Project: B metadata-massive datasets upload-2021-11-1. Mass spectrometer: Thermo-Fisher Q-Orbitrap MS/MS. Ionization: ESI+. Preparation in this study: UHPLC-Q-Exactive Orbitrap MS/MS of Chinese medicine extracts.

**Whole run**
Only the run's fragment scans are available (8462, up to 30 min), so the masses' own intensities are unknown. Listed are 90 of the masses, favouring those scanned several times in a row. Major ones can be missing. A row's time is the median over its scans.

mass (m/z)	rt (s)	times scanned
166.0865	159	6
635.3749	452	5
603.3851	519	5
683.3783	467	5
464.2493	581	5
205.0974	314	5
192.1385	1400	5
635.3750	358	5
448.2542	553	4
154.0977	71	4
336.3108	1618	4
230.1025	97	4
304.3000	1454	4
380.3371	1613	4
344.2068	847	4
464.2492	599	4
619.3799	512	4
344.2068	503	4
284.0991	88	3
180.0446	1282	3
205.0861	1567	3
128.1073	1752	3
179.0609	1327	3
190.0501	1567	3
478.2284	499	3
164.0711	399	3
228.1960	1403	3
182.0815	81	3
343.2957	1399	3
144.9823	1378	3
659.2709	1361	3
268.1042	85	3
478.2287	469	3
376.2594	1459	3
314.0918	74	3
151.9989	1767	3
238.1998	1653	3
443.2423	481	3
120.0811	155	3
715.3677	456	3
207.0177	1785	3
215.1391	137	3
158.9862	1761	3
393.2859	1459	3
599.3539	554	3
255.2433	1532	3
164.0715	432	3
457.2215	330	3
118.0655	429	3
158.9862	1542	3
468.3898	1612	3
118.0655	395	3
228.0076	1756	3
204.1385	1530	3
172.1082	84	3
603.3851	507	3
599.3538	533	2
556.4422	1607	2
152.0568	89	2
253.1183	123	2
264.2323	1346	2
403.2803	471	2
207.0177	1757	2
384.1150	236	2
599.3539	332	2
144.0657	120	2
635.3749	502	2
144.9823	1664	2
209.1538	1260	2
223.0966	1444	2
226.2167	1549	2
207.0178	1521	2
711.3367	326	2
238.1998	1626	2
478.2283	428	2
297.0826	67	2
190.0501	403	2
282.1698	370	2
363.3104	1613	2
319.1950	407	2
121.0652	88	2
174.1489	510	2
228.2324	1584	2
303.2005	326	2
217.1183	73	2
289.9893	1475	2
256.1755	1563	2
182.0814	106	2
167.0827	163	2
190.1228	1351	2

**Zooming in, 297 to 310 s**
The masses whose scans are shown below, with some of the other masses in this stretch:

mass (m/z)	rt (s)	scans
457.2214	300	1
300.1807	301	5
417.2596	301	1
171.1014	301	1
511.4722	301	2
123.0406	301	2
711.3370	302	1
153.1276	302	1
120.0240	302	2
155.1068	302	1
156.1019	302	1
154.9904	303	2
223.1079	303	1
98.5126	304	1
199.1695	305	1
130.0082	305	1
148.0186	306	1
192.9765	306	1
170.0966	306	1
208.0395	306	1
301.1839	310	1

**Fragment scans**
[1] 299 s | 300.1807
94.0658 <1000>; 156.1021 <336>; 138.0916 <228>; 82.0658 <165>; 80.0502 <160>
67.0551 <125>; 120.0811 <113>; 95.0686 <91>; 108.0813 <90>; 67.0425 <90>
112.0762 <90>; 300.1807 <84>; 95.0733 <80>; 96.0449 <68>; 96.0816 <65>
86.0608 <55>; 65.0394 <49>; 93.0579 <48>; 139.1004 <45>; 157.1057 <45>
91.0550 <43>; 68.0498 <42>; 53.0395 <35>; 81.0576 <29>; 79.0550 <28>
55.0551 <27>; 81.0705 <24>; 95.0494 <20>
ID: Composition C15H26NO5+; not identified further. Class: Tropane alkaloids.
Peaks:
- m/z 65.0394 C5H5+
- m/z 67.0551 C5H7+
- m/z 68.0498 C4H6N+
- m/z 80.0502 C5H6N+
- m/z 82.0658 C5H8N+
- m/z 86.0608 C4H8NO+
- m/z 91.0550 C7H7+
- m/z 94.0658 C6H8N+
- m/z 96.0449 C5H6NO+
- m/z 96.0816 C6H10N+
- m/z 108.0813 C7H10N+
- m/z 112.0762 C6H10NO+
- m/z 120.0811 C8H10N+
- m/z 138.0916 C8H12NO+
- m/z 156.1021 C8H14NO2+
- m/z 300.1807 C15H26NO5+ (precursor)

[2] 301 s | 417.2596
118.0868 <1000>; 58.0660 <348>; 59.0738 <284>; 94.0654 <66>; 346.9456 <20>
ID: Low-mass fragments fit 118.0868 C5H12NO2+, 94.0654 C6H8N+.

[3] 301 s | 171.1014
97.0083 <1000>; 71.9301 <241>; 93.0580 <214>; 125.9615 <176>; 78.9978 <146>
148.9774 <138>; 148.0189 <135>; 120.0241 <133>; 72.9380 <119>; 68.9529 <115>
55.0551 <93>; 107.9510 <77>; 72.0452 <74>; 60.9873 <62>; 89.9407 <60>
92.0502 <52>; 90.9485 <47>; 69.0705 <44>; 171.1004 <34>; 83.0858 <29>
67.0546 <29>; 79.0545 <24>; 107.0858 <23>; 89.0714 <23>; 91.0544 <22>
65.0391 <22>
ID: Ion formula probably C9H15O3+. The call may need more than this one scan. Much of the strong signal is not assigned to this ion.

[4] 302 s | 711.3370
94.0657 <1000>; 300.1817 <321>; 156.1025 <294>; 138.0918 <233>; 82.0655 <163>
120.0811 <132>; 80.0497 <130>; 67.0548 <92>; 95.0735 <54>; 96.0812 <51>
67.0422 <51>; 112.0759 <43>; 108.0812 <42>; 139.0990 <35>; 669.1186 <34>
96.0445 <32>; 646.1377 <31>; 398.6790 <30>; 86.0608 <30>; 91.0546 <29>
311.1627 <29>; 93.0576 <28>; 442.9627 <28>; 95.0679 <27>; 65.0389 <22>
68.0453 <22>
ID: Low-mass fragments fit 156.1025 C8H14NO2+, 138.0918 C8H12NO+, 120.0811 C8H10N+, 96.0812 C6H10N+, 94.0657 C6H8N+, 82.0655 C5H8N+, 80.0497 C5H6N+, 67.0548 C5H7+.

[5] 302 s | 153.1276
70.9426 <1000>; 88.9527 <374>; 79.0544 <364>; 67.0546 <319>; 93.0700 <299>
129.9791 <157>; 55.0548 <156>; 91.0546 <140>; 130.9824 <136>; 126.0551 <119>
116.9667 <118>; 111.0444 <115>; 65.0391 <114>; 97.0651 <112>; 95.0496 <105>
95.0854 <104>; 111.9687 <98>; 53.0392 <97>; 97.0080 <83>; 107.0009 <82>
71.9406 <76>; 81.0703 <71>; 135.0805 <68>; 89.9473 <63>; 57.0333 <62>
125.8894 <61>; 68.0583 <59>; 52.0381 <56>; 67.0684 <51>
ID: Ion C10H17O+, likely [M+H]+ of C10H16O; structure open. Much of the strong signal is not assigned to this ion.

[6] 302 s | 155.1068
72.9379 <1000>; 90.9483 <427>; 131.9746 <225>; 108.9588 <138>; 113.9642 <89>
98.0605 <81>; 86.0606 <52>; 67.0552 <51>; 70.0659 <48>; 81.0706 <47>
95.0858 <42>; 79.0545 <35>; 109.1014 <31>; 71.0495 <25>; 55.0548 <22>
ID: Ion C9H15O2+, likely [M+H]+ of C9H14O2; structure open. Much of the strong signal is not assigned to this ion.

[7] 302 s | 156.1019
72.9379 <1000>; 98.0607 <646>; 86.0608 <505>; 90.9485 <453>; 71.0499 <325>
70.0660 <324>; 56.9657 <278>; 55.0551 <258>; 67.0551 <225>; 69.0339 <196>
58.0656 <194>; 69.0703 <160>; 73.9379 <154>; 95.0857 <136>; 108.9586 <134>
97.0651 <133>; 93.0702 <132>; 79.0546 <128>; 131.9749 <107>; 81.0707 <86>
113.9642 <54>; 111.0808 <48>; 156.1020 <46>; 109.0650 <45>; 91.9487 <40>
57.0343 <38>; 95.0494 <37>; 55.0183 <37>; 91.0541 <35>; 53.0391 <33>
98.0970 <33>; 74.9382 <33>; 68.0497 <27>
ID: Composition C8H14NO2+; not identified further.
Peaks:
- m/z 55.0551 C4H7+
- m/z 58.0656 C3H8N+ loss of C5H6O2
- m/z 67.0551 C5H7+ loss of C3H7NO2
- m/z 69.0339 C4H5O+ loss of C4H9NO
- m/z 69.0703 C5H9+ loss of C3H5NO2
- m/z 70.0660 C4H8N+ loss of C4H6O2
- m/z 71.0499 C4H7O+ loss of C4H7NO
- m/z 79.0546 C6H7+ loss of C2H7NO2
- m/z 81.0707 C6H9+ loss of C2H5NO2
- m/z 86.0608 C4H8NO+ loss of C4H6O
- m/z 93.0702 C7H9+ loss of CH5NO2
- m/z 95.0857 C7H11+ loss of CH3NO2
- m/z 97.0651 C6H9O+ loss of C2H5NO
- m/z 98.0607 C5H8NO+ loss of C3H6O
- m/z 109.0650 C7H9O+ loss of CH5NO
- m/z 111.0808 C7H11O+ loss of CH3NO
- m/z 156.1020 C8H14NO2+ (precursor)

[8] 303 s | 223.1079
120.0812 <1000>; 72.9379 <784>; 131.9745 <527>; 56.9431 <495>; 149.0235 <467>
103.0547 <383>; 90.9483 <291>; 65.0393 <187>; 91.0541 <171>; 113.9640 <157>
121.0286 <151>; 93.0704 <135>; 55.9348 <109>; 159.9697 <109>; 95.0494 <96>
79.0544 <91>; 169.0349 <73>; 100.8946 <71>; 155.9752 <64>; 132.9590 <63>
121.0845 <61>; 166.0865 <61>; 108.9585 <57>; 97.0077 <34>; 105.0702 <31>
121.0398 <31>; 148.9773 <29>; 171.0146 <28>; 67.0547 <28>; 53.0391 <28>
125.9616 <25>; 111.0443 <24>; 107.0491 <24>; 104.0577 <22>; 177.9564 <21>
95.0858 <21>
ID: Ion C11H15N2O3+, likely [M+H]+ of C11H14N2O3; structure open.
Chance of each structure for C11H14N2O3 [M+H]+:
- 16% Glycyl-phenylalanine, NCC(=O)NC(Cc1ccccc1)C(=O)O
- 84% not listed
Peaks:
- m/z 65.0393 C5H5+
- m/z 79.0544 C6H7+
- m/z 91.0541 C7H7+
- m/z 93.0704 C7H9+
- m/z 95.0494 C6H7O+
- m/z 103.0547 C8H7+
- m/z 120.0812 C8H10N+
- m/z 121.0286 C7H5O2+
- m/z 149.0235 C8H5O3+ loss of C3H10N2
- m/z 166.0865 C9H12NO2+ loss of C2H3NO

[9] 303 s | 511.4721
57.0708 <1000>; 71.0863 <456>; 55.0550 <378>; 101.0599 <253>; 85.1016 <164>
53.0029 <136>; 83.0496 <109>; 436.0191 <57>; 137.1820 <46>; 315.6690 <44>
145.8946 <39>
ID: Ion formula probably C32H63O4+. Class: Fatty Acyls.
Peaks:
- m/z 53.0029 C3HO+
- m/z 55.0550 C4H7+
- m/z 57.0708 C4H9+
- m/z 71.0863 C5H11+
- m/z 83.0496 C5H7O+
- m/z 85.1016 C6H13+
- m/z 101.0599 C5H9O2+

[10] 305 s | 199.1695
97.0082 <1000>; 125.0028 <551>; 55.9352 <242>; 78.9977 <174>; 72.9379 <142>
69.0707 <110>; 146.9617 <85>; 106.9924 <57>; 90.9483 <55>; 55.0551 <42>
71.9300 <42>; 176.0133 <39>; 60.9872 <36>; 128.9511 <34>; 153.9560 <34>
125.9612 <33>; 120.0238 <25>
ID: Ion formula probably C12H23O2+. Another ion of the same compound would help confirm this. Much of the strong signal is not assigned to this ion.

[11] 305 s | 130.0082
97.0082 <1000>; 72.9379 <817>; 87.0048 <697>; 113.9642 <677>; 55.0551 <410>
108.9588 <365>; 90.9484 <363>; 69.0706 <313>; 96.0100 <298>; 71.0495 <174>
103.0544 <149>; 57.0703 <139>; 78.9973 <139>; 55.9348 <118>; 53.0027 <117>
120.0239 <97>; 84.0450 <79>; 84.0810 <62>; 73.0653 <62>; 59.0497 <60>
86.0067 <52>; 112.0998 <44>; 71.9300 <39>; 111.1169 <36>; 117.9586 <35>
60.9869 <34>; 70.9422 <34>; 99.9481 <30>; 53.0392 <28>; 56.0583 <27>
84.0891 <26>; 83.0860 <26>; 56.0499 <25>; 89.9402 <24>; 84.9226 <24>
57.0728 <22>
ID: Unknown.

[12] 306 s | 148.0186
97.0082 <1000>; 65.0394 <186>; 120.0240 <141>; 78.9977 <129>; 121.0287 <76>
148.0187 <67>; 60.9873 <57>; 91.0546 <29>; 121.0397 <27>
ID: Composition C11H2N+; not identified further. Possibly formed in the source.

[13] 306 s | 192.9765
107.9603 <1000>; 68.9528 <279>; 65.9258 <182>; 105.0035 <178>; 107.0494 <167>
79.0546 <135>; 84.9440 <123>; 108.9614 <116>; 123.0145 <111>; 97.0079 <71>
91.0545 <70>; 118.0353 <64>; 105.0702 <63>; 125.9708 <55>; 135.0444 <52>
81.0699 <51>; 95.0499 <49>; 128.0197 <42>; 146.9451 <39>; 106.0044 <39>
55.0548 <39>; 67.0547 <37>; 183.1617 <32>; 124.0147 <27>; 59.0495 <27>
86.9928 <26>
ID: No confident match or formula.

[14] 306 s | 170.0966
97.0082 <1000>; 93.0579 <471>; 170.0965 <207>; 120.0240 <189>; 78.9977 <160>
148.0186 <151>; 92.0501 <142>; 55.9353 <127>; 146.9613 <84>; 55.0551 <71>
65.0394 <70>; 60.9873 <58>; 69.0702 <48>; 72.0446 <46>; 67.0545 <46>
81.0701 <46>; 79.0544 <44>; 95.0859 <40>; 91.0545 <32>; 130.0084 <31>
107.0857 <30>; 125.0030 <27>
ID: Composition C12H12N+; not identified further.

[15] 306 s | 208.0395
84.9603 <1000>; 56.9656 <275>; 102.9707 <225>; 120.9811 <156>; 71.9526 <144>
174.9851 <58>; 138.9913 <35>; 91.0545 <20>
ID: Likely inorganic or metal-containing ion.

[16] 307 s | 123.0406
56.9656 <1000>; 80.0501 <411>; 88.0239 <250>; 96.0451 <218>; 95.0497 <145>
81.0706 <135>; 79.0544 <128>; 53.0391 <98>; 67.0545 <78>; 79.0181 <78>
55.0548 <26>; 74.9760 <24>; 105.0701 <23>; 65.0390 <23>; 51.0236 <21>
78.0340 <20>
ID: Low-mass fragments fit 67.0545 C5H7+, 53.0391 C4H5+.

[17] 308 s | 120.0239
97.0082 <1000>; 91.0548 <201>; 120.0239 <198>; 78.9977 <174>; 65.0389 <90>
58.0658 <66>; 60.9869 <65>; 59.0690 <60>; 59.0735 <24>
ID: Not annotated.

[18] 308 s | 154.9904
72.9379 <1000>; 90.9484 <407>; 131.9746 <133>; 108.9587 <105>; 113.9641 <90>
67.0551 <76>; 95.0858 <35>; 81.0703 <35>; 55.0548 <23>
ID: Reads as iron adduct ion (FeC4H7N2O+).

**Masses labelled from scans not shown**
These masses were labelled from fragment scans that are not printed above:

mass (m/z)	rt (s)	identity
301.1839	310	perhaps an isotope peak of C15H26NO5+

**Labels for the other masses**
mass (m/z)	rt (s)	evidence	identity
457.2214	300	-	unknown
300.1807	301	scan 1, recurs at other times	C15H26NO5+ (perhaps background, or a peak's tail)
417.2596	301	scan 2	unknown
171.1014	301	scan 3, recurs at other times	tentatively C9H15O3+ (the spectrum may be mixed) (perhaps background, or a peak's tail)
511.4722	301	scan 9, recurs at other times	tentatively C32H63O4+ (perhaps background, or a peak's tail)
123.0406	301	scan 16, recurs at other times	unknown (perhaps background, or a peak's tail)
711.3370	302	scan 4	unknown
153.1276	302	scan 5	probably C10H16O [M+H]+ (the spectrum may be mixed)
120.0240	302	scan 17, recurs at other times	unknown (perhaps background, or a peak's tail)
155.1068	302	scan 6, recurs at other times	probably C9H14O2 [M+H]+ (the spectrum may be mixed) (perhaps background, or a peak's tail)
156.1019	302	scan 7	C8H14NO2+
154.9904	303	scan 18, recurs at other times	probably an iron adduct ion (perhaps background, or a peak's tail)
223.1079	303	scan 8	probably C11H14N2O3 [M+H]+
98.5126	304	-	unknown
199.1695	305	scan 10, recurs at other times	tentatively C12H23O2+ (the spectrum may be mixed) (perhaps background, or a peak's tail)
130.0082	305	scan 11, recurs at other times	unknown (perhaps background, or a peak's tail)
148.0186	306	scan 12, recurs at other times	probably C11H2N+ (perhaps background, or a peak's tail)
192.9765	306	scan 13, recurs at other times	unknown (perhaps background, or a peak's tail)
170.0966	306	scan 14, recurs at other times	probably C12H12N+ (perhaps background, or a peak's tail)
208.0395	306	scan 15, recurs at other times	probably an inorganic or metal-containing ion (perhaps background, or a peak's tail)